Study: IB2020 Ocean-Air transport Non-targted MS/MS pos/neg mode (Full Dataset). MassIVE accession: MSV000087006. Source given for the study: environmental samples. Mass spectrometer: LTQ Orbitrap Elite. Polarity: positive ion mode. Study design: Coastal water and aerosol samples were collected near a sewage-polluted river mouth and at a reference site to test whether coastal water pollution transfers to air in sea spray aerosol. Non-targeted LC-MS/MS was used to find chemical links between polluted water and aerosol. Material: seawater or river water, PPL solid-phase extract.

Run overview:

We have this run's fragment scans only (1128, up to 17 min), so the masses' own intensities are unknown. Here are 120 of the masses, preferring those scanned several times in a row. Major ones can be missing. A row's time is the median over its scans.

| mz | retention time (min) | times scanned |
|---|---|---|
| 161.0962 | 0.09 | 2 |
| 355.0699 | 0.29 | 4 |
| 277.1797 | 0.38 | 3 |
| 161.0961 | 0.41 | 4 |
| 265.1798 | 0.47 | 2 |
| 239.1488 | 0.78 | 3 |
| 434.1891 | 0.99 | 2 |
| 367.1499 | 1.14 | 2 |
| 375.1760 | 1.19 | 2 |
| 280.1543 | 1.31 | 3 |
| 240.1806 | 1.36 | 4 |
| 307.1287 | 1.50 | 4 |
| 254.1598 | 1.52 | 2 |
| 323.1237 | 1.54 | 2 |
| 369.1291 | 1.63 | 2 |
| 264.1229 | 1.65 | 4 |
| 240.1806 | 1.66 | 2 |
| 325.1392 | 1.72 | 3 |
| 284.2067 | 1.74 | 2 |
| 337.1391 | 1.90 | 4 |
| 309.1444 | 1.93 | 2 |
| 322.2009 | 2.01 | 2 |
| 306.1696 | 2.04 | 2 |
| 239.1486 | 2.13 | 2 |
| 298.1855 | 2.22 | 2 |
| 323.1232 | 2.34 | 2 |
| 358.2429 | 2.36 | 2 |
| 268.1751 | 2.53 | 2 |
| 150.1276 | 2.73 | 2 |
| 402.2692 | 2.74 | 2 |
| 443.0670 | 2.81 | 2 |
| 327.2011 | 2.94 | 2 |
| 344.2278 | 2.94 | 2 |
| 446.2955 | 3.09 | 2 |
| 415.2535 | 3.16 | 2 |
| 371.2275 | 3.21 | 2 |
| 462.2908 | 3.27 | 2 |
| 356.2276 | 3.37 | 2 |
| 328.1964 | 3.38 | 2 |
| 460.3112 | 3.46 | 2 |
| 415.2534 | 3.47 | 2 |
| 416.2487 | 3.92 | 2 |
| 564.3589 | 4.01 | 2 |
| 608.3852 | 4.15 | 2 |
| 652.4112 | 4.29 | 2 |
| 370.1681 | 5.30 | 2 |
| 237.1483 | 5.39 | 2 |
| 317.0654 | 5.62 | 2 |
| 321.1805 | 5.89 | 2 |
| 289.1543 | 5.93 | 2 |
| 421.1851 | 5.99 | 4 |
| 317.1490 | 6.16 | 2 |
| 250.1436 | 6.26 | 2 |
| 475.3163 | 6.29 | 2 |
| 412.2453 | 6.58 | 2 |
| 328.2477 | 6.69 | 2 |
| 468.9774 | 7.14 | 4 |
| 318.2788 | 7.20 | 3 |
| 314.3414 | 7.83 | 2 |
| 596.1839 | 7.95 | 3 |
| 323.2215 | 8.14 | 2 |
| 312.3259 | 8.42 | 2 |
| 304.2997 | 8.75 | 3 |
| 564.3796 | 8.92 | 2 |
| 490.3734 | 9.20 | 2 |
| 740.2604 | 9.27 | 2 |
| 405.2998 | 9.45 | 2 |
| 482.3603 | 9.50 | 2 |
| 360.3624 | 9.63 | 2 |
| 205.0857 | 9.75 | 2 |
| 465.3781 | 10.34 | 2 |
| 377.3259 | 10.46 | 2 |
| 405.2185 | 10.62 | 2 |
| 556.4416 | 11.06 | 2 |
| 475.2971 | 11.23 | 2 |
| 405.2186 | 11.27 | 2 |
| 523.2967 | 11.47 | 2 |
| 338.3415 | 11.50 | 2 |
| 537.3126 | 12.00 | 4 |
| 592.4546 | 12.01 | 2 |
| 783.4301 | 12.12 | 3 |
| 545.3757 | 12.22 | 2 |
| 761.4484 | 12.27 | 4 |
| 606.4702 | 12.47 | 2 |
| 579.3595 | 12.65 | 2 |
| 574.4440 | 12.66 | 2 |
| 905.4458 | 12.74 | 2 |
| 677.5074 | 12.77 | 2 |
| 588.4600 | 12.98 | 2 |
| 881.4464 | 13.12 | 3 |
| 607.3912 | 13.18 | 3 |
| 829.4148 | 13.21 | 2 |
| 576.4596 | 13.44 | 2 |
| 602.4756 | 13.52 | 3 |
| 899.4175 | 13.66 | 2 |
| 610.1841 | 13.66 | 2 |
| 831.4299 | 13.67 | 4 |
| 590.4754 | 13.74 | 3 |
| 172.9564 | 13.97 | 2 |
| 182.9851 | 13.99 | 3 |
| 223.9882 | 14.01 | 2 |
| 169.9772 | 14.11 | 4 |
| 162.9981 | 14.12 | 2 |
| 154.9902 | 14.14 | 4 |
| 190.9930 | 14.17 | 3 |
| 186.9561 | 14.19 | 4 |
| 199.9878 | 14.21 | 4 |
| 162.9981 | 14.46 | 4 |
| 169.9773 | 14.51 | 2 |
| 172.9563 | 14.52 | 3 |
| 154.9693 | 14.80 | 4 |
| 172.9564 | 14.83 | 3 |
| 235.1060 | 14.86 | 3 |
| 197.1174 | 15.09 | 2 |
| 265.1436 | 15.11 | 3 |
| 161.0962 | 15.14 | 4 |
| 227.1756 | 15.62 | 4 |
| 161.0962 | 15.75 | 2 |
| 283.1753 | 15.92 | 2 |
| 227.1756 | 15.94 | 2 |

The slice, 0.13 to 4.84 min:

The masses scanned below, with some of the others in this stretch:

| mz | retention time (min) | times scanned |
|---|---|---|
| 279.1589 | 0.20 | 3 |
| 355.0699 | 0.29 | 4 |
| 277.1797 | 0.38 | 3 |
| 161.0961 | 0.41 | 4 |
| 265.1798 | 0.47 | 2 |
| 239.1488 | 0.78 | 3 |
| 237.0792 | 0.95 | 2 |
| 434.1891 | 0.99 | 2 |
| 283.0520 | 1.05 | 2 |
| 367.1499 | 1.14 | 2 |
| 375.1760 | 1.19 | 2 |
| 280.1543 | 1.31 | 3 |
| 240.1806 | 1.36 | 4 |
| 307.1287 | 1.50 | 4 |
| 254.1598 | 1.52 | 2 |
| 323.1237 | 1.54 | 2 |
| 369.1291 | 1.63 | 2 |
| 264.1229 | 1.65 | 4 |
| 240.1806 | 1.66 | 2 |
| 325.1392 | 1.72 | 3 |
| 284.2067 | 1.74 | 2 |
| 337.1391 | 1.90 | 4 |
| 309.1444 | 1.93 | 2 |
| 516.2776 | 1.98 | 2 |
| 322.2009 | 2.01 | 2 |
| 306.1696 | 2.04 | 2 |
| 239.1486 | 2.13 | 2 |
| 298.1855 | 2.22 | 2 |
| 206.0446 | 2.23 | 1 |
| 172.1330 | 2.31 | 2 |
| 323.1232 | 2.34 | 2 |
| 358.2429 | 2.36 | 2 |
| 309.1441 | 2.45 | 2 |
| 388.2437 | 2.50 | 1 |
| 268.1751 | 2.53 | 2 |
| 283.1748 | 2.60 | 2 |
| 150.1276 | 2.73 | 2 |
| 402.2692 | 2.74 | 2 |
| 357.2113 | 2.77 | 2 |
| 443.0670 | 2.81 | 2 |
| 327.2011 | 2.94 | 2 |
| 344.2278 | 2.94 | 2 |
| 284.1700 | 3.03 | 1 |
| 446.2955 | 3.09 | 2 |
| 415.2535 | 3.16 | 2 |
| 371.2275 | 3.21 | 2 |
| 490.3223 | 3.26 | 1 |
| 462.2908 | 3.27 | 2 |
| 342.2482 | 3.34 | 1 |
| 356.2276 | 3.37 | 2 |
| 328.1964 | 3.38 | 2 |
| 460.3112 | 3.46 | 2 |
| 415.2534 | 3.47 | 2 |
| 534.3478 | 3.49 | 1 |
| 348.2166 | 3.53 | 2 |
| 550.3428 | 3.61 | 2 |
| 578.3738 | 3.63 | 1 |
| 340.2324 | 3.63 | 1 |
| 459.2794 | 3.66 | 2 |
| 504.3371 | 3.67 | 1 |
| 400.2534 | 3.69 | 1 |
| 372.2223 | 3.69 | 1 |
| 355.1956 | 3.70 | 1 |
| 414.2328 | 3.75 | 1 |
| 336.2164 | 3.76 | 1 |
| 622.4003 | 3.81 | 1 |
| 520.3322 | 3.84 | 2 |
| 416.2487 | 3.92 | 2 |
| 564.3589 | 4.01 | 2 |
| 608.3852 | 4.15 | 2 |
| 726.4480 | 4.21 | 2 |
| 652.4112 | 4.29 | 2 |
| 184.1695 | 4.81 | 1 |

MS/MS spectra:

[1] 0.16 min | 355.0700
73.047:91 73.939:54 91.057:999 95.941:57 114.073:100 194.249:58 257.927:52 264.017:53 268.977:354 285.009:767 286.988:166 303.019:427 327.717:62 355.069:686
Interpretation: Reads as siloxane background ion. This scan alone may not settle the call. Estimated probability 0.93.

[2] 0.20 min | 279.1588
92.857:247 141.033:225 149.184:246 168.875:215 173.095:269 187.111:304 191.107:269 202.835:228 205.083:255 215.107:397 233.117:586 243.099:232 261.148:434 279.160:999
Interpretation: Ion C16H23O4+, likely [M+H]+ of C16H22O4; structure open. Estimated probability 0.81.
Possible structures for C16H22O4 [M+H]+ (probability): ethyl 3-[4-(3-ethoxy-3-oxopropyl)phenyl]propanoate, CCOC(=O)CCc1ccc(CCC(=O)OCC)cc1 (0.12) | 4-tert-butyl-2-(3-ethoxy-3-oxopropyl)benzoic acid, CCOC(=O)CCc1cc(C(C)(C)C)ccc1C(=O)O (0.04) | ethyl 6-(2-ethoxyphenyl)-6-oxohexanoate, CCOC(=O)CCCCC(=O)c1ccccc1OCC (0.04) | none of these (0.80)
Assigned peaks: 173.095: C12H13O+ loss of C4H10O3 | 187.111: C13H15O+ loss of C3H8O3 | 191.107: C12H15O2+ loss of C4H8O2 | 233.117: C14H17O3+ loss of C2H6O | 261.148: C16H21O3+ loss of H2O | 279.160: C16H23O4+ precursor

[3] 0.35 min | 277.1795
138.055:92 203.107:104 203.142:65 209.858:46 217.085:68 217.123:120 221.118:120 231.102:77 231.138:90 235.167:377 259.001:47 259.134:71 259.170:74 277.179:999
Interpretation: Ion formula C17H25O3+; adduct and structure open. This scan alone may not settle the call.

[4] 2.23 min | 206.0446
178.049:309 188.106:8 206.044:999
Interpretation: Ion formula C10H8NO4+; adduct and structure open. Estimated probability 1.00.
Possible structures for C10H7NO4 [M+H]+ (probability): xanthurenic acid, O=C(O)c1cc(O)c2cccc(O)c2n1 (0.16) | none of these (0.84)
Assigned peaks: 178.049: C9H8NO3+ loss of CO | 206.044: C10H8NO4+ precursor

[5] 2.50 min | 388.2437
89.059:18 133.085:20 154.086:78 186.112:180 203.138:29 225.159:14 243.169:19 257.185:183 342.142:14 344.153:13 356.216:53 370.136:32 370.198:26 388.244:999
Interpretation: Ion formula C18H34N3O6+; adduct and structure open. Estimated probability 0.99.
Assigned peaks: 89.059: C4H9O2+ | 133.085: C6H13O3+ | 154.086: C8H12NO2+ | 186.112: C9H16NO3+ | 203.138: C9H19N2O3+ loss of C9H15NO3 | 225.159: C12H21N2O2+ loss of C6H13NO4 | 243.169: C12H23N2O3+ loss of C6H11NO3 | 257.185: C13H25N2O3+ loss of C5H9NO3 | 356.216: C17H30N3O5+ loss of CH4O | 388.244: C18H34N3O6+ precursor

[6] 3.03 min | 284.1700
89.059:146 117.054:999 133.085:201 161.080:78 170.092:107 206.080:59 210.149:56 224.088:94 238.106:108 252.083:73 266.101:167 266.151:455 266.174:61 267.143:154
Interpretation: Ion C11H26NO7+, likely [M+NH4]+ of C11H22O7; structure open. Estimated probability 0.97.
Assigned peaks: 89.059: C4H9O2+ loss of C7H17NO5 | 117.054: C5H9O3+ | 133.085: C6H13O3+ loss of C5H13NO4 | 267.143: C11H23O7+ loss of NH3

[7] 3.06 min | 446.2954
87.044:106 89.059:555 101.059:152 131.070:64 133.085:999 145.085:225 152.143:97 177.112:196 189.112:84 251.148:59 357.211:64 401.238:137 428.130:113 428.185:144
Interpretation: Ion C19H44NO10+, likely [M+NH4]+ of C19H40O10; structure open. Estimated probability 0.93.
Assigned peaks: 87.044: C4H7O2+ | 89.059: C4H9O2+ | 101.059: C5H9O2+ | 131.070: C6H11O3+ | 133.085: C6H13O3+ | 145.085: C7H13O3+ | 152.143: C10H18N+ | 177.112: C8H17O4+ | 189.112: C9H17O4+ | 357.211: C15H33O9+ loss of C4H11NO

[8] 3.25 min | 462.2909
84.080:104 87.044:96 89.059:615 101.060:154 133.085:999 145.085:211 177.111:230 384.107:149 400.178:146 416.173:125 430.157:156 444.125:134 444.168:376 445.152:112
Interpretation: Ion C19H44NO11+, likely [M+NH4]+ of C19H40O11; structure open. This scan alone may not settle the call. Estimated probability 0.92.
Possible structures for C19H40O11 [M+NH4]+ (probability): OCCOCCOCCOCCOCC(O)COCCOCCOCCOCCO (in silico) (0.05) | OCCOCCOCCOCCOCCOCC(O)COCCOCCOCCO (in silico) (0.05) | none of these (0.90)
Assigned peaks: 87.044: C4H7O2+ | 89.059: C4H9O2+ | 101.060: C5H9O2+ | 133.085: C6H13O3+ | 145.085: C7H13O3+ | 177.111: C8H17O4+

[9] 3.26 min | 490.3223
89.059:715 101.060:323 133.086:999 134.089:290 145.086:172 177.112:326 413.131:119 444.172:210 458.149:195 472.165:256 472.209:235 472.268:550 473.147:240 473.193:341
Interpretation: Ion formula probably C21H48NO11+.

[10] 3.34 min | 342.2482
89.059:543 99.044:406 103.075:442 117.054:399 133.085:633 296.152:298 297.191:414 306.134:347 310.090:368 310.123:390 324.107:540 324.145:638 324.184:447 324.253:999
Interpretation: Ion formula probably C15H36NO7+. This scan alone may not settle the call.

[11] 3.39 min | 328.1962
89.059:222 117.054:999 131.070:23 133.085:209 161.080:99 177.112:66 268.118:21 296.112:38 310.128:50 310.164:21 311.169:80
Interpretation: Likely COC(=O)COCCOCCOCCOCCOCCO (C13H26O8, [M+NH4]+). Estimated probability 0.72. Class: Carboxylic acids and derivatives.
Possible structures for C13H26O8 [M+NH4]+ (probability): COC(=O)COCCOCCOCCOCCOCCO (0.72) | none of these (0.28)
Assigned peaks: 89.059: C4H9O2+ (*CCOCCO) | 117.054: C5H9O3+ | 133.085: C6H13O3+ (*CCOCCOCCO) | 161.080: C7H13O4+ | 177.112: C8H17O4+ (*CCOCCOCCOCCO) | 311.169: C13H27O8+ loss of NH3

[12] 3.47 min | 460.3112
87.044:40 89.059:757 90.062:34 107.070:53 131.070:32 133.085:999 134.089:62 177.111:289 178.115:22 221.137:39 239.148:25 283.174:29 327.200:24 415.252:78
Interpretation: Tentatively PEG-10EO, CCOCCOCCOCCOCCOCCOCCOCCOCCOCCO (C20H42O10, [M+NH4]+). Estimated probability 0.55. Class: Organooxygen compounds.
Possible structures for C20H42O10 [M+NH4]+ (probability): PEG-10EO, CCOCCOCCOCCOCCOCCOCCOCCOCCOCCO (0.55) | none of these (0.45)
Assigned peaks: 89.059: C4H9O2+ | 107.070: C4H11O3+ | 133.085: C6H13O3+ | 177.111: C8H17O4+ | 415.252: C18H39O10+ loss of C2H7N

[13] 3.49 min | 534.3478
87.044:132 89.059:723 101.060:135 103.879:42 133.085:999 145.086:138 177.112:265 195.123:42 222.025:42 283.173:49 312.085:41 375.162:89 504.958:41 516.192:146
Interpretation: Ion C23H52NO12+, likely [M+NH4]+ of C23H48O12; structure open. Estimated probability 0.93.
Possible structures for C23H48O12 [M+NH4]+ (probability): COCCOCCOCCOCCOCCOCCOCCOCCOCCOCCOCCO (0.17) | CC(O)COCCOCCOCCOCCOCCOCCOCCOCCOCCOCCO (0.08) | none of these (0.75)
Assigned peaks: 87.044: C4H7O2+ | 89.059: C4H9O2+ | 101.060: C5H9O2+ | 133.085: C6H13O3+ | 145.086: C7H13O3+ | 177.112: C8H17O4+ | 195.123: C8H19O5+ | 283.173: C12H27O7+

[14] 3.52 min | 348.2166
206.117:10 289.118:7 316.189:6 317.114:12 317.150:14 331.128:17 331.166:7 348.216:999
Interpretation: Ion formula C20H30NO4+; adduct and structure open. This scan alone may not settle the call.

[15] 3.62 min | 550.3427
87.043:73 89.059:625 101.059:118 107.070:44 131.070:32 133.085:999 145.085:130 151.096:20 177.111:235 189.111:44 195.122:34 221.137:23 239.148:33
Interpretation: [M+NH4]+ of C23H48O13; a weak lead is OCCOCCOCCOCC(COCCOCCO)(COCCOCCO)COCCOCCO or something close to it. Estimated probability 0.52.
Assigned peaks: 87.043: C4H7O2+ | 89.059: C4H9O2+ | 101.059: C5H9O2+ | 107.070: C4H11O3+ | 133.085: C6H13O3+ | 145.085: C7H13O3+ | 177.111: C8H17O4+ | 189.111: C9H17O4+

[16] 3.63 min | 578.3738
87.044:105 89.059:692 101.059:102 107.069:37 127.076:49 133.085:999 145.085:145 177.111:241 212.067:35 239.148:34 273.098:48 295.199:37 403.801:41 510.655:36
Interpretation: Ion C25H56NO13+, likely [M+NH4]+ of C25H52O13; structure open. Estimated probability 0.94.
Possible structures for C25H52O13 [M+NH4]+ (probability): COCCOCCOCCOCCOCCOCCOCCOCCOCCOCCOCCOCCO (0.19) | CC(O)COCCOCCOCCOCCOCCOCCOCCOCCOCCOCCOCCO (0.11) | none of these (0.70)
Assigned peaks: 87.044: C4H7O2+ | 89.059: C4H9O2+ | 101.059: C5H9O2+ | 127.076: C7H11O2+ | 133.085: C6H13O3+ | 145.085: C7H13O3+ | 177.111: C8H17O4+

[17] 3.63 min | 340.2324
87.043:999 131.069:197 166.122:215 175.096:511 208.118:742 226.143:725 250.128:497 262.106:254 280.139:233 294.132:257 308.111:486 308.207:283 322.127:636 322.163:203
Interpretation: Ion formula probably C15H34NO7+. This scan alone may not settle the call.

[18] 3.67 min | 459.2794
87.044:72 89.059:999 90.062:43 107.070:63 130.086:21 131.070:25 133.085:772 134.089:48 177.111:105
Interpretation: Likely decaethylene glycol, OCCOCCOCCOCCOCCOCCOCCOCCOCCOCCO (C20H42O11, [M+H]+). Estimated probability 0.72.
Possible structures for C20H42O11 [M+H]+ (probability): decaethylene glycol, OCCOCCOCCOCCOCCOCCOCCOCCOCCOCCO (0.72) | none of these (0.28)
Assigned peaks: 87.044: C4H7O2+ | 89.059: C4H9O2+ (*CCOCCO) | 107.070: C4H11O3+ (*OCCOCCO) | 133.085: C6H13O3+ (*CCOCCOCCO) | 177.111: C8H17O4+ (*CCOCCOCCOCCO)

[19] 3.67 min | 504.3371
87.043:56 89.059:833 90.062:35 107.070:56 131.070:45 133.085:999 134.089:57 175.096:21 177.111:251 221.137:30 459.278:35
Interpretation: Tentatively CCOCCOCCOCCOCCOCCOCCOCCOCCOCCOCCO (C22H46O11, [M+NH4]+). Estimated probability 0.64. Class: Organooxygen compounds.
Possible structures for C22H46O11 [M+NH4]+ (probability): CCOCCOCCOCCOCCOCCOCCOCCOCCOCCOCCO (0.64) | OCCOCCOCCOCCOCCCCOCCOCCOCCOCCOCCO (0.03) | none of these (0.33)
Assigned peaks: 87.043: C4H7O2+ | 89.059: C4H9O2+ | 107.070: C4H11O3+ | 131.070: C6H11O3+ | 133.085: C6H13O3+ | 177.111: C8H17O4+

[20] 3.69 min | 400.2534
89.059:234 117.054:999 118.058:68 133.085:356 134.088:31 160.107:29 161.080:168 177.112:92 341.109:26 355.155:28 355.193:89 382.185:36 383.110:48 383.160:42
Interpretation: Ion C17H38NO9+, likely [M+NH4]+ of C17H34O9; structure open. Estimated probability 0.85. Class: Carboxylic acids and derivatives.
Possible structures for C17H34O9 [M+NH4]+ (probability): CCOCCOCCOCCOCCOCCOCCOCC(=O)OC (0.50) | CCOC(=O)CCOCCOCCOCCOCCOCCOCCO (0.14) | none of these (0.36)
Assigned peaks: 89.059: C4H9O2+ | 117.054: C5H9O3+ | 133.085: C6H13O3+ | 161.080: C7H13O4+ | 177.112: C8H17O4+

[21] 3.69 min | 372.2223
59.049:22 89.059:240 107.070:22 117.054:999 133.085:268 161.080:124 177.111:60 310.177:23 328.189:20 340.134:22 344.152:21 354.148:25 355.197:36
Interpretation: Likely COC(=O)COCCOCCOCCOCCOCCOCCO (C15H30O9, [M+NH4]+). Estimated probability 0.73. Class: Carboxylic acids and derivatives.
Possible structures for C15H30O9 [M+NH4]+ (probability): COC(=O)COCCOCCOCCOCCOCCOCCO (0.73) | O=C(O)CCOCCOCCOCCOCCOCCOCCO (0.05) | none of these (0.22)
Assigned peaks: 89.059: C4H9O2+ (*CCOCCO) | 117.054: C5H9O3+ | 133.085: C6H13O3+ (*CCOCCOCCO) | 161.080: C7H13O4+ | 177.111: C8H17O4+ (*CCOCCOCCOCCO)

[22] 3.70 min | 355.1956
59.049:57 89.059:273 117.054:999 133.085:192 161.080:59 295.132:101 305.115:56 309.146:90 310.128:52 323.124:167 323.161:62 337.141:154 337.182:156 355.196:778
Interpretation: Elutes with scan 21, and the two masses fit one molecule, C15H30O9, as [M+NH4]+ there and [M+H]+ here. That would make the ion C15H31O9+.
Possible structures for C15H30O9 [M+H]+ (probability): COC(=O)COCCOCCOCCOCCOCCOCCO (0.38) | O=C(O)CCOCCOCCOCCOCCOCCOCCO (0.13) | none of these (0.49)
Assigned peaks: 59.049: C3H7O+ | 89.059: C4H9O2+ | 117.054: C5H9O3+ | 133.085: C6H13O3+ | 161.080: C7H13O4+ loss of C8H18O5 | 355.196: C15H31O9+ precursor

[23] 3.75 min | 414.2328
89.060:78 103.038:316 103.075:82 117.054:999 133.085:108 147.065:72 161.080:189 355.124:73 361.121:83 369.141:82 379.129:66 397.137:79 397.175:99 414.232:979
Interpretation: Ion C17H36NO10+, likely [M+NH4]+ of C17H32O10; structure open. Estimated probability 0.89. Class: Carboxylic acids and derivatives. This scan alone may not settle the call.
Possible structures for C17H32O10 [M+NH4]+ (probability): COC(=O)CCOCCOCCOCCOCCOCCOCC(=O)OC (0.16) | COC(=O)CCOCCOCCOCCOCCOCCOCCC(=O)O (0.07) | CCOC(=O)COCCOCCOCCOCCOCCOCC(=O)OC (in silico) (0.07) | none of these (0.70)
Assigned peaks: 89.060: C4H9O2+ | 103.038: C4H7O3+ | 103.075: C5H11O2+ | 117.054: C5H9O3+ | 133.085: C6H13O3+ | 147.065: C6H11O4+ | 161.080: C7H13O4+ | 414.232: C17H36NO10+ precursor

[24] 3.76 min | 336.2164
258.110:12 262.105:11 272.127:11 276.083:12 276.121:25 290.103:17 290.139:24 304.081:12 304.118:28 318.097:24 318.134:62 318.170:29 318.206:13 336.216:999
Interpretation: Reads as calcium adduct ion (CaC13H34N3O4+). Estimated probability 0.58.

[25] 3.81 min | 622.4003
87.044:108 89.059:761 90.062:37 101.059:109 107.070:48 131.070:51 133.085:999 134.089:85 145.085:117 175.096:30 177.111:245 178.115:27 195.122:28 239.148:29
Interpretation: Ion C27H60NO14+, likely [M+NH4]+ of C27H56O14; structure open. Estimated probability 0.86. Class: Organooxygen compounds.
Possible structures for C27H56O14 [M+NH4]+ (probability): COCCOCCOCCOCCOCCOCCOCCOCCOCCOCCOCCOCCOCCO (0.24) | OCCOCCOCCOCCOCCOCCOCCCOCCOCCOCCOCCOCCOCCO (in silico) (0.04) | CC(COCCOCCOCCOCCOCCOCCO)OCCOCCOCCOCCOCCOCCO (in silico) (0.03) | CC(O)COCCOCCOCCOCCOCCOCCOCCOCCOCCOCCOCCOCCO (in silico) (0.03) | none of these (0.66)
Assigned peaks: 87.044: C4H7O2+ | 89.059: C4H9O2+ | 101.059: C5H9O2+ | 107.070: C4H11O3+ | 131.070: C6H11O3+ | 133.085: C6H13O3+ | 145.085: C7H13O3+ | 177.111: C8H17O4+

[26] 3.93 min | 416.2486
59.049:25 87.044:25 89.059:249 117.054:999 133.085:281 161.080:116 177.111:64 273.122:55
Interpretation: Likely COC(=O)COCCOCCOCCOCCOCCOCCOCCO (C17H34O10, [M+NH4]+). Estimated probability 0.70. Class: Carboxylic acids and derivatives.
Possible structures for C17H34O10 [M+NH4]+ (probability): COC(=O)COCCOCCOCCOCCOCCOCCOCCO (0.70) | O=C(O)CCOCCOCCOCCOCCOCCOCCOCCO (0.04) | none of these (0.26)
Assigned peaks: 89.059: C4H9O2+ (*CCOCCO) | 117.054: C5H9O3+ | 133.085: C6H13O3+ (*CCOCCOCCO) | 161.080: C7H13O4+ | 177.111: C8H17O4+ (*CCOCCOCCOCCO)

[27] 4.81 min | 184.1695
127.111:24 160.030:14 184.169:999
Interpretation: Ion formula C11H22NO+; adduct and structure open. Estimated probability 1.00.
Possible structures (probability): N-(2-hydroxypropyl)octanamide, CCCCCCCC(=O)NCC(C)O as [M+H-H2O]+ (0.05) | N-cyclopropyloctanamide, CCCCCCCC(=O)NC1CC1 as [M+H]+ (0.04) | N-(3-hydroxypropyl)octanamide, CCCCCCCC(=O)NCCCO as [M+H-H2O]+ (in silico) (0.03) | none of these (0.88)
Assigned peaks: 127.111: C8H15O+ loss of C3H7N | 184.169: C11H22NO+ precursor

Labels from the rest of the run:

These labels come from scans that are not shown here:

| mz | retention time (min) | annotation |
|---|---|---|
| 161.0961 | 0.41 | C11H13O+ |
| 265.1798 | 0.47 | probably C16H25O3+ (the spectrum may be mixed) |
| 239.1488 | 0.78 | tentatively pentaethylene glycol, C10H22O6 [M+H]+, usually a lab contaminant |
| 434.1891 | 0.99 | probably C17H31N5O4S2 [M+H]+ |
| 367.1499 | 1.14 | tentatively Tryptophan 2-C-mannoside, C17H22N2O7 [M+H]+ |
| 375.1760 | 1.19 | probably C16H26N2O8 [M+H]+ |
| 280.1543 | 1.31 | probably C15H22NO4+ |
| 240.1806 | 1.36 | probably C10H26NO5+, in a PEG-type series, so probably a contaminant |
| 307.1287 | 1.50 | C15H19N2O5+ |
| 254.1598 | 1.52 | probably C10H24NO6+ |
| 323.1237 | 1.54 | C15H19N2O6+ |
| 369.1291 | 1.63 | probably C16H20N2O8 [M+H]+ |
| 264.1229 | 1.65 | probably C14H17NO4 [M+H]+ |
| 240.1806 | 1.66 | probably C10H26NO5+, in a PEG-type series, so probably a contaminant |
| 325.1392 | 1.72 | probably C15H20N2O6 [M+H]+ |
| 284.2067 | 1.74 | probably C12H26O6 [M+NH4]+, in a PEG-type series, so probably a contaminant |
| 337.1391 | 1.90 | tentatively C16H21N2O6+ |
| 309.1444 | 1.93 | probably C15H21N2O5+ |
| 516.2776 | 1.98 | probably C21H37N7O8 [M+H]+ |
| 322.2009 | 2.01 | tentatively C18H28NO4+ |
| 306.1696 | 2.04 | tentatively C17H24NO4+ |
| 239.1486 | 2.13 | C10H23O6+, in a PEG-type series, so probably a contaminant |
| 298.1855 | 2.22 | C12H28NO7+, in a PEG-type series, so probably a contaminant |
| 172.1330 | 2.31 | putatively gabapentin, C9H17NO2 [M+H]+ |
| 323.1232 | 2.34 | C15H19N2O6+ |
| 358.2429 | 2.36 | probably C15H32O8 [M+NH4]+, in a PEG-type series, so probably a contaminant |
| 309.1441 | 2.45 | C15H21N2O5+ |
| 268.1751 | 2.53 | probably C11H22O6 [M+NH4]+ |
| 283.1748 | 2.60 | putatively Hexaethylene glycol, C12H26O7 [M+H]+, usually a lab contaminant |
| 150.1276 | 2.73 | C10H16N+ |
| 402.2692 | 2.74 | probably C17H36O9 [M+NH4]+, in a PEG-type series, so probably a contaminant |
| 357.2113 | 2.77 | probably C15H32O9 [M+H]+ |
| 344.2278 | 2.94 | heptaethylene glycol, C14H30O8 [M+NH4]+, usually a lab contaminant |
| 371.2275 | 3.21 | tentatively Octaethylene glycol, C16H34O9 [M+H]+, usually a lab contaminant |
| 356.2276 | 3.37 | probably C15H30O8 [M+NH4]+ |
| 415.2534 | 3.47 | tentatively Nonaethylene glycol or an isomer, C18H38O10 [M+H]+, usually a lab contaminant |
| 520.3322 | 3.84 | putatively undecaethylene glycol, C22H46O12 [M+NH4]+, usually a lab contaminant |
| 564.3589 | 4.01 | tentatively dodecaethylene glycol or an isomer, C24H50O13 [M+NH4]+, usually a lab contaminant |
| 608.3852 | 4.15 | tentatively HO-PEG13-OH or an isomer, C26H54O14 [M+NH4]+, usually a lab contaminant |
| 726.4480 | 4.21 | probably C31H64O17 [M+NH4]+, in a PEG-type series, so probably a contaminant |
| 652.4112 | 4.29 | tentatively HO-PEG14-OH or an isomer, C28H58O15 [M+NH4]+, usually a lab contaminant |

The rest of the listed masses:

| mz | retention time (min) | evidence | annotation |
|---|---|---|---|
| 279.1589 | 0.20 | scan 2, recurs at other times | probably C16H22O4 [M+H]+ (perhaps background, or a peak's tail) |
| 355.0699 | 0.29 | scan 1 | probably a siloxane background ion |
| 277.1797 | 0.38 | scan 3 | probably C17H25O3+ |
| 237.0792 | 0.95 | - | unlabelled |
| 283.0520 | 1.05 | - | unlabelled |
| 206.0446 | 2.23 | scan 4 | C10H8NO4+ |
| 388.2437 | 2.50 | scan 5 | C18H34N3O6+ |
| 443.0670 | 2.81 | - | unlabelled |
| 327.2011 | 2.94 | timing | probably [M+H]+ of the molecule that gives 344.2278 (heptaethylene glycol), usually a lab contaminant |
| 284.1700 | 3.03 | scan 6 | probably C11H22O7 [M+NH4]+, in a PEG-type series, so probably a contaminant |
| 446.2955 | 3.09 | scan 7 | probably C19H40O10 [M+NH4]+, in a PEG-type series, so probably a contaminant |
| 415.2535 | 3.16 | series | likely a PEG-type polymer or detergent, one of a series 44.026 Da apart in neutral mass |
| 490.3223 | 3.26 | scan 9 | tentatively C21H48NO11+, in a PEG-type series, so probably a contaminant |
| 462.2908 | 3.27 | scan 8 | probably C19H40O11 [M+NH4]+, in a PEG-type series, so probably a contaminant |
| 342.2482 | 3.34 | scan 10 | tentatively C15H36NO7+ |
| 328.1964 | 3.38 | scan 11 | likely COC(=O)COCCOCCOCCOCCOCCO, C13H26O8 [M+NH4]+, usually a lab contaminant |
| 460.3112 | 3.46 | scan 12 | tentatively PEG-10EO, C20H42O10 [M+NH4]+, usually a lab contaminant |
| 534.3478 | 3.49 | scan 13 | probably C23H48O12 [M+NH4]+, in a PEG-type series, so probably a contaminant |
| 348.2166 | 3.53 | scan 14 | probably C20H30NO4+ |
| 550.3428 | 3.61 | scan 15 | tentatively OCCOCCOCCOCC(COCCOCCO)(COCCOCCO)COCCOCCO or an isomer, C23H48O13 [M+NH4]+, usually a lab contaminant |
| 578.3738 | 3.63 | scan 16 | probably C25H52O13 [M+NH4]+, in a PEG-type series, so probably a contaminant |
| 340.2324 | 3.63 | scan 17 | tentatively C15H34NO7+ |
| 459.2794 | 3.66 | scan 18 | likely decaethylene glycol, C20H42O11 [M+H]+, usually a lab contaminant |
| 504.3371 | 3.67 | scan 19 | tentatively CCOCCOCCOCCOCCOCCOCCOCCOCCOCCOCCO, C22H46O11 [M+NH4]+, usually a lab contaminant |
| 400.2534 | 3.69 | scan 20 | probably C17H34O9 [M+NH4]+ |
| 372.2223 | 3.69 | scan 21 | likely COC(=O)COCCOCCOCCOCCOCCOCCO, C15H30O9 [M+NH4]+, usually a lab contaminant |
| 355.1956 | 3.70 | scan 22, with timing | probably [M+H]+ of the molecule that gives 372.2223 (likely COC(=O)COCCOCCOCCOCCOCCOCCO), usually a lab contaminant |
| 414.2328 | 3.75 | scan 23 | probably C17H32O10 [M+NH4]+ |
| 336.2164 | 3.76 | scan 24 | probably a calcium adduct ion |
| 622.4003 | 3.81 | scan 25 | probably C27H56O14 [M+NH4]+, in a PEG-type series, so probably a contaminant |
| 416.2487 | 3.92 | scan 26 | likely COC(=O)COCCOCCOCCOCCOCCOCCOCCO, C17H34O10 [M+NH4]+, usually a lab contaminant |
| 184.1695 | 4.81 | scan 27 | C11H22NO+ |

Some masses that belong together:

- At 2.94 min, 2 masses probably come from one molecule, heptaethylene glycol (C14H30O8), usually a lab contaminant: 344.2278 [M+NH4]+ and 327.2011 [M+H]+.
- At 3.69 min, 2 masses probably come from one molecule, likely COC(=O)COCCOCCOCCOCCOCCOCCO (C15H30O9), usually a lab contaminant: 372.2223 [M+NH4]+ and 355.1956 [M+H]+.